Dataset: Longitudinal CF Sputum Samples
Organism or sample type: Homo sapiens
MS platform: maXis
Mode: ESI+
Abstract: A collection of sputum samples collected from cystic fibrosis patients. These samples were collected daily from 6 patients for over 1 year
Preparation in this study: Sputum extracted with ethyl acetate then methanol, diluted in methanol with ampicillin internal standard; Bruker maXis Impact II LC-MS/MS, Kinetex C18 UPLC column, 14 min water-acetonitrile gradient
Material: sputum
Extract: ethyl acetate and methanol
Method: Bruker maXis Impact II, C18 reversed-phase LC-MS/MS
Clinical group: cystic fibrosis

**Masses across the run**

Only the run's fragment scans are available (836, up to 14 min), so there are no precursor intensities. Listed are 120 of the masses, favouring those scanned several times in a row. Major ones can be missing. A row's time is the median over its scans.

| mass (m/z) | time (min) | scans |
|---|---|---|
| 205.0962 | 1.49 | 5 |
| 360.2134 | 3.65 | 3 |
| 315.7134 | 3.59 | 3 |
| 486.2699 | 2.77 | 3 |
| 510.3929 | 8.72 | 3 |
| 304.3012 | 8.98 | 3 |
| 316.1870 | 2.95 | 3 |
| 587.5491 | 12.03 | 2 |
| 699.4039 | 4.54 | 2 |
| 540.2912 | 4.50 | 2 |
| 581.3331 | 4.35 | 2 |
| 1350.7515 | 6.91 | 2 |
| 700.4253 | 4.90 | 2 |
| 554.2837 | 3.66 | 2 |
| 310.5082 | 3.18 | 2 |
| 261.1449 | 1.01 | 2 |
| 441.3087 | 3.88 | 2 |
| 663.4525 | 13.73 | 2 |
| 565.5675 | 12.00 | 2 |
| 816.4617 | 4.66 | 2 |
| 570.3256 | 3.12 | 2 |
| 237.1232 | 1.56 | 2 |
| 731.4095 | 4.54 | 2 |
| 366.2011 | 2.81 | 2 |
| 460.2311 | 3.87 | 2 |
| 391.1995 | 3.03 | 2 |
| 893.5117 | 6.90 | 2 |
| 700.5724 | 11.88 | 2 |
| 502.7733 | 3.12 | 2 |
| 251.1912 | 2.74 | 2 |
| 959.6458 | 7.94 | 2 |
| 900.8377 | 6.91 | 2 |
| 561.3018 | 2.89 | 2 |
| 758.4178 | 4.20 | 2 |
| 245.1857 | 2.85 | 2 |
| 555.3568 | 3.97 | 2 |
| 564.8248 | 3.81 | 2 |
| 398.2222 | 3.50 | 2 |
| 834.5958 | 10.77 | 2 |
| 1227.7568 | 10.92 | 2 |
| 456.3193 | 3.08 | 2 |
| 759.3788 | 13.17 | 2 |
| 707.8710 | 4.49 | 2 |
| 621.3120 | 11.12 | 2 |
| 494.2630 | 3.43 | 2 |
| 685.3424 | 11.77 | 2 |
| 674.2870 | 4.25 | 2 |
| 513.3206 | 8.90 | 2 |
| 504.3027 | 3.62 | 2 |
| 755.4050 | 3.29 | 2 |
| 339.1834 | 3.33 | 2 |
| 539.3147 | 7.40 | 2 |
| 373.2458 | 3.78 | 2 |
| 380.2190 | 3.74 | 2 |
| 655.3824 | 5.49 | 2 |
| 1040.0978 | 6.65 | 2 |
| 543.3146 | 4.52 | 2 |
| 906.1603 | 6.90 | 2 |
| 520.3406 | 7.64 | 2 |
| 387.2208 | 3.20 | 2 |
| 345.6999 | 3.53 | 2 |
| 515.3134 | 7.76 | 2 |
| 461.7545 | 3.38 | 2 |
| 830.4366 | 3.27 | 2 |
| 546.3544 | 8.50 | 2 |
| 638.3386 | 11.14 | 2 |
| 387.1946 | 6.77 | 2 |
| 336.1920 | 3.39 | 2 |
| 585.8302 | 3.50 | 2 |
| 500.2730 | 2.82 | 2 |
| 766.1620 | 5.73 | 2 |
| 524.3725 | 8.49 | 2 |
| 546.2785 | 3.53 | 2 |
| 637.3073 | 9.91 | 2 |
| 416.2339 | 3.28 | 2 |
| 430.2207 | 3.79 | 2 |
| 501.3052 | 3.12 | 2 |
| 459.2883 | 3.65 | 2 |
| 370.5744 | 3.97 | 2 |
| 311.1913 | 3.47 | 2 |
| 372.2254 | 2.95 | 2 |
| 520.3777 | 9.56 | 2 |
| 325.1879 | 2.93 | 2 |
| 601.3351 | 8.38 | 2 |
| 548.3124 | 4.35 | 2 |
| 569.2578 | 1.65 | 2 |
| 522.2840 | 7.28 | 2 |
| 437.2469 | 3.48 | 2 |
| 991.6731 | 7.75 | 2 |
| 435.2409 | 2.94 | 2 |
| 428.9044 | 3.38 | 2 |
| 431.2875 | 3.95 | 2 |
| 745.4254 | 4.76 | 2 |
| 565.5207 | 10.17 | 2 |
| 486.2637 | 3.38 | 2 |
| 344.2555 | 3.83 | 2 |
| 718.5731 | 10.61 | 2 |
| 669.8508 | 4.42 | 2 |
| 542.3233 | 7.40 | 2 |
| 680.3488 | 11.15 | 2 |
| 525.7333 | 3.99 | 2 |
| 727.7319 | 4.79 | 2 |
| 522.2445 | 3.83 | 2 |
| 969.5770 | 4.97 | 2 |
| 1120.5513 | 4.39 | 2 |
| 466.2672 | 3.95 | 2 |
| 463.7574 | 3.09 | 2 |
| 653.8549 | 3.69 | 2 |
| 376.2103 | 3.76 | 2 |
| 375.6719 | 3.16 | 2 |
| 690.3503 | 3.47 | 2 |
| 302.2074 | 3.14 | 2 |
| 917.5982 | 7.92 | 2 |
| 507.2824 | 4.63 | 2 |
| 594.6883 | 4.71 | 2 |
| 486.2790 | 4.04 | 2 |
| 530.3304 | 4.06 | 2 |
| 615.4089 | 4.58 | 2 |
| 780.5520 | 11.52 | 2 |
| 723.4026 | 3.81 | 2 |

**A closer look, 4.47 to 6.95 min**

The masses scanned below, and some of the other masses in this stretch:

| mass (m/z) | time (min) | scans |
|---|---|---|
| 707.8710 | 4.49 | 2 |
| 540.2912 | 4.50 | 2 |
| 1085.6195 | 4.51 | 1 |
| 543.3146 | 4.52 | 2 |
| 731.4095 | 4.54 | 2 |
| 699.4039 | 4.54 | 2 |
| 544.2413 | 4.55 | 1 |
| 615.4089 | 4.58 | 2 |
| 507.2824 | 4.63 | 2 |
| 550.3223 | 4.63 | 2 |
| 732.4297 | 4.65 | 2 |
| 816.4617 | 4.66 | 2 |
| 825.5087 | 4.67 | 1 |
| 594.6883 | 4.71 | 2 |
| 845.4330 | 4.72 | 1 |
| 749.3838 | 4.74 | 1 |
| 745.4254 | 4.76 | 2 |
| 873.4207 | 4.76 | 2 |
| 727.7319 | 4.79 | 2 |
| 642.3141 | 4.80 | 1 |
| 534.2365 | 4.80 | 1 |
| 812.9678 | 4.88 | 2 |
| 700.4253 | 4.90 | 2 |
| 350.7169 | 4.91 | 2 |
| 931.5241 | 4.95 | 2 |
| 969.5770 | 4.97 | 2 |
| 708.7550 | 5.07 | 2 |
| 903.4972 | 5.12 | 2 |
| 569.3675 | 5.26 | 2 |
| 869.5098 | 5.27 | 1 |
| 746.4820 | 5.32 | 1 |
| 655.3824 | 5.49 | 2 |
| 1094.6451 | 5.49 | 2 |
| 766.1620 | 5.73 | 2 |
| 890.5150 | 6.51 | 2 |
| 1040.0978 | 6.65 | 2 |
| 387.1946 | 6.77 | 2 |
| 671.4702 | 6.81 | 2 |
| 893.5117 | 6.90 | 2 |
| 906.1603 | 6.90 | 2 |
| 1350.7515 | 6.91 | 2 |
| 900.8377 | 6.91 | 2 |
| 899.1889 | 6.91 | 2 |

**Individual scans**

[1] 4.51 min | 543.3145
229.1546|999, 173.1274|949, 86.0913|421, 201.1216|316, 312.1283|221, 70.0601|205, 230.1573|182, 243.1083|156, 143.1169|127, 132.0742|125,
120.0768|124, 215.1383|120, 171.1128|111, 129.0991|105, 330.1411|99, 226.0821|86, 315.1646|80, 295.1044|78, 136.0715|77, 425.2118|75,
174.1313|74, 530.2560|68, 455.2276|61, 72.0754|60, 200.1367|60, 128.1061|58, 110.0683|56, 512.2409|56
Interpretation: C24H43N6O8+; most likely C24H42N6O8 as [M+H]+. No structure assigned. (p = 0.81).
Peaks: m/z 128.1061 C7H14NO+ | m/z 143.1169 C7H15N2O+ | m/z 171.1128 C8H15N2O2+ | m/z 173.1274 C8H17N2O2+ | m/z 226.0821 C9H12N3O4+ | m/z 229.1546 C11H21N2O3+ | m/z 312.1283 C12H18N5O5+ | m/z 315.1646 C13H23N4O5+ | m/z 330.1411 C12H20N5O6+ | m/z 425.2118 C18H29N6O6+

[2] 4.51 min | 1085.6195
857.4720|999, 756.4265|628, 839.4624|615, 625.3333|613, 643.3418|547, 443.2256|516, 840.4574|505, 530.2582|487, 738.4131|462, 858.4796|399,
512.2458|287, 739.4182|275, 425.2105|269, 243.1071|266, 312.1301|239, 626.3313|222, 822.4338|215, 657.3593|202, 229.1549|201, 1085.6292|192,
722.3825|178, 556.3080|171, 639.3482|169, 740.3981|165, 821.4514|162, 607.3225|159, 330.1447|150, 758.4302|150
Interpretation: C48H85N12O16+; most likely C24H42N6O8 as [2M+H]+. No structure assigned. This ion alone may not settle the call. (p = 0.71).
Peaks: m/z 229.1549 C11H21N2O3+ | m/z 1085.6292 C48H85N12O16+ precursor

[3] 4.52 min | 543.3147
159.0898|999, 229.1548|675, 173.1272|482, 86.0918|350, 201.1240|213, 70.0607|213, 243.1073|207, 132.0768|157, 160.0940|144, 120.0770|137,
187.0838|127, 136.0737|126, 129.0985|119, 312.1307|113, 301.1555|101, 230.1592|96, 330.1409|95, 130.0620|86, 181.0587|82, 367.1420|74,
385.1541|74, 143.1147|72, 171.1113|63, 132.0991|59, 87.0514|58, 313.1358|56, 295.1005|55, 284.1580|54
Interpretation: C24H43N6O8+; most likely C24H42N6O8 as [M+H]+. No structure assigned. (p = 0.81).
Peaks: m/z 132.0768 C4H10N3O2+ | m/z 171.1113 C8H15N2O2+ | m/z 173.1272 C8H17N2O2+ | m/z 229.1548 C11H21N2O3+ | m/z 330.1409 C12H20N5O6+

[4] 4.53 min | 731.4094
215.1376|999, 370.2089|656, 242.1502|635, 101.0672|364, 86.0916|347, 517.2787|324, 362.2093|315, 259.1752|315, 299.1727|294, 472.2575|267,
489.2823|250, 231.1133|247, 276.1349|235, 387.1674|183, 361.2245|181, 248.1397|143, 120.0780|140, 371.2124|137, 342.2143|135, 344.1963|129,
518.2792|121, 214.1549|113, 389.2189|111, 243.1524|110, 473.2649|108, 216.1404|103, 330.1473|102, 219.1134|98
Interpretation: C35H55N8O9+; most likely C35H54N8O9 as [M+H]+. No structure assigned. (p = 0.80).
Peaks: m/z 214.1549 C10H20N3O2+ | m/z 219.1134 C12H15N2O2+ | m/z 231.1133 C13H15N2O2+ | m/z 242.1502 C11H20N3O3+ | m/z 248.1397 C13H18N3O2+ | m/z 259.1752 C11H23N4O3+ | m/z 344.1963 C19H26N3O3+

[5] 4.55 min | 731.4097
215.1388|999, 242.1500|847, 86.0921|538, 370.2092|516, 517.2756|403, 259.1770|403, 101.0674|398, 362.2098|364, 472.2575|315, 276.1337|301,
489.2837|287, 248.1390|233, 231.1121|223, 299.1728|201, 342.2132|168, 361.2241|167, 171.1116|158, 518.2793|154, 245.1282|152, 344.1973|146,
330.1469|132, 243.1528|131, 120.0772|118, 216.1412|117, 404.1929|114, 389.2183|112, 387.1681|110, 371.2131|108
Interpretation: C35H55N8O9+; most likely C35H54N8O9 as [M+H]+. No structure assigned. (p = 0.80).
Peaks: m/z 171.1116 C8H15N2O2+ | m/z 231.1121 C13H15N2O2+ | m/z 242.1500 C11H20N3O3+ | m/z 245.1282 C14H17N2O2+ | m/z 248.1390 C13H18N3O2+ | m/z 276.1337 C14H18N3O3+

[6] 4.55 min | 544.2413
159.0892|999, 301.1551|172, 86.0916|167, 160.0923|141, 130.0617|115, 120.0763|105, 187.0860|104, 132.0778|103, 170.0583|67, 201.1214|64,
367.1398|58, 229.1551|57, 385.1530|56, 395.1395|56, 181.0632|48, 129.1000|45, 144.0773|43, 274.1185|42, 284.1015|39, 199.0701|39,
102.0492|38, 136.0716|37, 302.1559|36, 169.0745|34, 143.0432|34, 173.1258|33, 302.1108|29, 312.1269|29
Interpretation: Ion formula probably C26H34N5O8+. (p = 0.72).
Peaks: m/z 130.0617 C4H8N3O2+ | m/z 144.0773 C5H10N3O2+ | m/z 187.0860 C11H11N2O+ | m/z 229.1551 C11H21N2O3+ | m/z 274.1185 C14H16N3O3+ | m/z 301.1551 C17H21N2O3+ | m/z 385.1530 C24H21N2O3+ | m/z 395.1395 C25H19N2O3+

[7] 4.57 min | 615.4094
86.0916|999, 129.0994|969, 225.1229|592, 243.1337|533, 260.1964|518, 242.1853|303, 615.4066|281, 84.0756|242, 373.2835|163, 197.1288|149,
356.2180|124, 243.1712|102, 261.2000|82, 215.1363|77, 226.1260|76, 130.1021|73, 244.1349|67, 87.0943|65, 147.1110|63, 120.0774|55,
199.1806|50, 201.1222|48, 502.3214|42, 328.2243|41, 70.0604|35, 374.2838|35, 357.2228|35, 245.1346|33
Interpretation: C29H55N6O8+; most likely C29H54N6O8 as [M+H]+. No structure assigned. (p = 0.94).
Peaks: m/z 197.1288 C10H17N2O2+ | m/z 199.1806 C11H23N2O+ | m/z 225.1229 C11H17N2O3+ | m/z 242.1853 C12H24N3O2+ | m/z 243.1712 C12H23N2O3+ | m/z 260.1964 C12H26N3O3+ | m/z 356.2180 C17H30N3O5+ | m/z 373.2835 C23H37N2O2+ | m/z 502.3214 C23H44N5O7+ | m/z 615.4066 C29H55N6O8+ precursor

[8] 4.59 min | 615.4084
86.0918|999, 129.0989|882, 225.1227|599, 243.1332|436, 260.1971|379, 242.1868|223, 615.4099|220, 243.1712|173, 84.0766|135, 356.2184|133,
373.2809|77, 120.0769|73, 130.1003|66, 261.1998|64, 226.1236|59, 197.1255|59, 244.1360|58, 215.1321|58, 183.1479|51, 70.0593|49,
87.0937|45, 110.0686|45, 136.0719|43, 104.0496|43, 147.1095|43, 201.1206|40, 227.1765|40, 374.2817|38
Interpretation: C29H55N6O8+; most likely C29H54N6O8 as [M+H]+. No structure assigned.

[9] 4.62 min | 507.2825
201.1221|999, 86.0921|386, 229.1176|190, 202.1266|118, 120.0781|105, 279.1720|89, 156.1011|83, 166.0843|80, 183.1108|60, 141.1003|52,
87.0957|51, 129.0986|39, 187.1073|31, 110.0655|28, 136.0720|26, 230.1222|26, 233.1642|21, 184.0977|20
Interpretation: Tentatively CC(C)CC(NC(=O)C(NC(=O)C(N)CCC(=O)O)C(C)C)C(=O)NC(Cc1ccccc1)C(=O)O or a related isomer (C25H38N4O7, [M+H]+). (p = 0.53).
Peaks: m/z 156.1011 C8H14NO2+ | m/z 183.1108 C9H15N2O2+ | m/z 229.1176 C10H17N2O4+

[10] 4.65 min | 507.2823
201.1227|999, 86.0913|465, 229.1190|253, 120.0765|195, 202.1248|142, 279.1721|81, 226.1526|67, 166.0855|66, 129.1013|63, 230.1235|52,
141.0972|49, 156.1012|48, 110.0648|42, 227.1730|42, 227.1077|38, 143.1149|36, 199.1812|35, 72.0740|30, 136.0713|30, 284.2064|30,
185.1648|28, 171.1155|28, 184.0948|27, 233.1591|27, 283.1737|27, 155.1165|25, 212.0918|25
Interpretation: Tentatively CC(C)CC(NC(=O)C(NC(=O)C(N)CCC(=O)O)C(C)C)C(=O)NC(Cc1ccccc1)C(=O)O or a related isomer (C25H38N4O7, [M+H]+). (p = 0.53). Likely class: Polypeptides.
Peaks: m/z 156.1012 C8H14NO2+ | m/z 166.0855 C9H12NO2+ | m/z 226.1526 C11H20N3O2+ | m/z 227.1730 C12H23N2O2+ | m/z 229.1190 C10H17N2O4+

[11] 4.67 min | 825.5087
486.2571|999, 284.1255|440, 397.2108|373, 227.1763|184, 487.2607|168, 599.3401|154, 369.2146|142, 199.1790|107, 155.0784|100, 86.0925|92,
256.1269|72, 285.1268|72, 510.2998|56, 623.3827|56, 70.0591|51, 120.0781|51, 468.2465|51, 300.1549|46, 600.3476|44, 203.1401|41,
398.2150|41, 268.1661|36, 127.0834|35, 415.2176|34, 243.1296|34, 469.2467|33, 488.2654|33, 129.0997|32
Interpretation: Ion formula probably C39H69N8O11+. (p = 0.76).
Peaks: m/z 199.1790 C11H23N2O+ | m/z 203.1401 C9H19N2O3+ | m/z 227.1763 C12H23N2O2+ | m/z 468.2465 C21H34N5O7+

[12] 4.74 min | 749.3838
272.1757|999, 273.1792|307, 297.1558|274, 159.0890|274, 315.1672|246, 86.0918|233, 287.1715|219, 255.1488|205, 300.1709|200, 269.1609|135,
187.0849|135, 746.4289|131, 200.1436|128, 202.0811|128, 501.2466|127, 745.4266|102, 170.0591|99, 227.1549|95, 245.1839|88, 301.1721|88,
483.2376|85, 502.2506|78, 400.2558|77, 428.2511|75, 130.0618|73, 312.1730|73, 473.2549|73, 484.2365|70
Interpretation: Formula candidates: C33H57N4O15+, score 0.09.

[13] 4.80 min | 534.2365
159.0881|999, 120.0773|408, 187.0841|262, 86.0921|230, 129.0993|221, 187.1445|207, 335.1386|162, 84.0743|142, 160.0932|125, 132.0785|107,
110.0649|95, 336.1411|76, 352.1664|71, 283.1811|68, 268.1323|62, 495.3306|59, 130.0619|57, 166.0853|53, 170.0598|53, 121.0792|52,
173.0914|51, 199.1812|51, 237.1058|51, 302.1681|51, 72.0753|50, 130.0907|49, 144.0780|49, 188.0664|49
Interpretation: C28H32N5O6+; most likely C28H31N5O6 as [M+H]+. No structure assigned. (p = 0.88).
Peaks: m/z 159.0881 C5H11N4O2+ | m/z 166.0853 C9H12NO2+ | m/z 170.0598 C11H8NO+ | m/z 173.0914 C7H13N2O3+ | m/z 187.1445 C9H19N2O2+ | m/z 188.0664 C6H10N3O4+ | m/z 199.1812 C11H23N2O+ | m/z 268.1323 C17H18NO2+ | m/z 283.1811 C18H23N2O+ | m/z 302.1681 C13H24N3O5+ | m/z 335.1386 C20H19N2O3+
Candidates for C28H31N5O6 [M+H]+, with the chance of each: CC(NC(=O)C1CCC(=O)N1)C(=O)NC(Cc1c[nH]c2ccccc12)C(=O)NC(Cc1ccccc1)C(=O)O (in silico) (0.17) | other (0.83)

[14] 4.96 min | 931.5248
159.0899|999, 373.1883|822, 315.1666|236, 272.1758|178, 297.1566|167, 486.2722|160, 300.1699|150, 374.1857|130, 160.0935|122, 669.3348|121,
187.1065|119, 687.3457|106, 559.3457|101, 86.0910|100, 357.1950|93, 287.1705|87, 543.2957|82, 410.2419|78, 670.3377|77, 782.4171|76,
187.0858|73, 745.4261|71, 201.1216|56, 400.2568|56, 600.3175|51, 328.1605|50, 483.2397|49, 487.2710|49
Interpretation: Ion formula probably C44H71N10O12+. (p = 0.65).
Peaks: m/z 187.0858 C11H11N2O+ | m/z 187.1065 C8H15N2O3+ | m/z 272.1758 C16H22N3O+ | m/z 300.1699 C17H22N3O2+

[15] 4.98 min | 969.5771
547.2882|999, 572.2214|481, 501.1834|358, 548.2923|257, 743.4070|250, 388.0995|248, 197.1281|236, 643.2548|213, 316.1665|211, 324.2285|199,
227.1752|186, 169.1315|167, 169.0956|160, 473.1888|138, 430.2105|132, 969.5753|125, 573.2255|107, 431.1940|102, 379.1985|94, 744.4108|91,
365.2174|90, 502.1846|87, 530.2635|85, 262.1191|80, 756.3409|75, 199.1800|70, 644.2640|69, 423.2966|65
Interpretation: Ion formula probably C48H77N10O11+. (p = 0.65).
Peaks: m/z 197.1281 C10H17N2O2+ | m/z 199.1800 C11H23N2O+ | m/z 227.1752 C12H23N2O2+ | m/z 324.2285 C17H30N3O3+ | m/z 644.2640 C29H38N7O10+ | m/z 969.5753 C48H77N10O11+ precursor

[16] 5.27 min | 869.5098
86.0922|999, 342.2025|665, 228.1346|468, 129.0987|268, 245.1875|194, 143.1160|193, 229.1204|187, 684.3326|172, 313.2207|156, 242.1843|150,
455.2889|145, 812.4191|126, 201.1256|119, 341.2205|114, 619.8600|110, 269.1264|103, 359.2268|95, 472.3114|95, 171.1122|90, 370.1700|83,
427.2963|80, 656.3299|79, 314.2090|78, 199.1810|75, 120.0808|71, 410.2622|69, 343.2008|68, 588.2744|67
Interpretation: Unknown.

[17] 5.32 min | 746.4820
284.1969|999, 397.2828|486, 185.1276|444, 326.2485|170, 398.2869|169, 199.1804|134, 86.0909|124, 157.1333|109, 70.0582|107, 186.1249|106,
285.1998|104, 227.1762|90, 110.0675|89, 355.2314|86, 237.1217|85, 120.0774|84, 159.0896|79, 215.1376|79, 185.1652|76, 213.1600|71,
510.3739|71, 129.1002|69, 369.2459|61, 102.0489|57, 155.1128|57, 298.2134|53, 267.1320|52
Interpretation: Ion formula probably C38H64N7O8+. (p = 0.80).
Peaks: m/z 157.1333 C8H17N2O+ | m/z 185.1276 C9H17N2O2+ | m/z 185.1652 C10H21N2O+ | m/z 199.1804 C11H23N2O+ | m/z 213.1600 C11H21N2O2+ | m/z 227.1762 C12H23N2O2+ | m/z 237.1217 C12H17N2O3+ | m/z 267.1320 C13H19N2O4+ | m/z 284.1969 C14H26N3O3+
Candidates for C38H63N7O8 [M+H]+, with the chance of each: CCC(C)C(NC(=O)C(CC(C)C)NC(=O)C(NC(=O)C(CC(C)C)NC(=O)C(C)N)C(C)C)C(=O)NC(C)C(=O)NC(Cc1ccccc1)C(=O)O (0.22) | other (0.78)

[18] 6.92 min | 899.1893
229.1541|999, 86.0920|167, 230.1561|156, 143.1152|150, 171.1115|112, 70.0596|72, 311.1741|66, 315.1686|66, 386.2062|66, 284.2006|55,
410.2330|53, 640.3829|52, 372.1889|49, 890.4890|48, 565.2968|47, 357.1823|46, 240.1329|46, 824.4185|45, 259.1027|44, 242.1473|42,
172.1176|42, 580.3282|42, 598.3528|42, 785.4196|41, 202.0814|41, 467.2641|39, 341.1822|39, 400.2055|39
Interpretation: Ion formula probably C42H43Cl4N6O8+. (p = 0.66).
Peaks: m/z 171.1115 C8H15N2O2+ | m/z 202.0814 C7H12N3O4+ | m/z 229.1541 C11H21N2O3+ | m/z 240.1329 C11H18N3O3+ | m/z 284.2006 C19H26NO+

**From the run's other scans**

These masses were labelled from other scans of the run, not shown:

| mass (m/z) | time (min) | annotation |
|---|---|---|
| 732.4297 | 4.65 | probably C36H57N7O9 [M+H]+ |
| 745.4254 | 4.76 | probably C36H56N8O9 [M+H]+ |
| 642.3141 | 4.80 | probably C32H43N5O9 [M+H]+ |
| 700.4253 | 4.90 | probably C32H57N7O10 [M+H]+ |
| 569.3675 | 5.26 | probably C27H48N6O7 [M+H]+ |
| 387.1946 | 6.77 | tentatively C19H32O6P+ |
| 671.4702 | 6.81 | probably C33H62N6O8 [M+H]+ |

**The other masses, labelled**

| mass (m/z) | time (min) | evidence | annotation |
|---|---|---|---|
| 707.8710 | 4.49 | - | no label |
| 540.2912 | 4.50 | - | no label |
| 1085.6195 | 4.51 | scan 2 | probably C24H42N6O8 [2M+H]+ |
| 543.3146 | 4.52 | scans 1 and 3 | probably C24H42N6O8 [M+H]+ |
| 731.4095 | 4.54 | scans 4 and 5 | probably C35H54N8O9 [M+H]+ |
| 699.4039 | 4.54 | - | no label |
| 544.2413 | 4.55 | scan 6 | tentatively C26H34N5O8+ |
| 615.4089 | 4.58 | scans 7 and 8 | probably C29H54N6O8 [M+H]+ |
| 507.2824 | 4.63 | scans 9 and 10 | tentatively CC(C)CC(NC(=O)C(NC(=O)C(N)CCC(=O)O)C(C)C)C(=O)NC(Cc1ccccc1)C(=O)O or an isomer, C25H38N4O7 [M+H]+ |
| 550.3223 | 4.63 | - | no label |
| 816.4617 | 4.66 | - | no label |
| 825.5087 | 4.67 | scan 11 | tentatively C39H69N8O11+ |
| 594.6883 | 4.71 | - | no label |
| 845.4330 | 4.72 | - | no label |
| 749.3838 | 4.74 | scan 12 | no label |
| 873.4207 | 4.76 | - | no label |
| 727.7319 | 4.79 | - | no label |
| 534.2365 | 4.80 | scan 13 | probably C28H31N5O6 [M+H]+ |
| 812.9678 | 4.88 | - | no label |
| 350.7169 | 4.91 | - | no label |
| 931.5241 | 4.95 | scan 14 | tentatively C44H71N10O12+ |
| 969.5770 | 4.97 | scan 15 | tentatively C48H77N10O11+ |
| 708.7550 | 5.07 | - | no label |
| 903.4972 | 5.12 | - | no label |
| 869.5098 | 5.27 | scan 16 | no label |
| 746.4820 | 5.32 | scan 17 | tentatively C38H64N7O8+ |
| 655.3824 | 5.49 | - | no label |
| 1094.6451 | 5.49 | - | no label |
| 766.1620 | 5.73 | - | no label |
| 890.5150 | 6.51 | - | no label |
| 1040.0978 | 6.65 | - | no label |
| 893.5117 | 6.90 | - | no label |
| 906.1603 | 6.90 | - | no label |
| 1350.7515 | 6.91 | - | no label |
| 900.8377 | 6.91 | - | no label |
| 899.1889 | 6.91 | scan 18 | tentatively C42H43Cl4N6O8+ |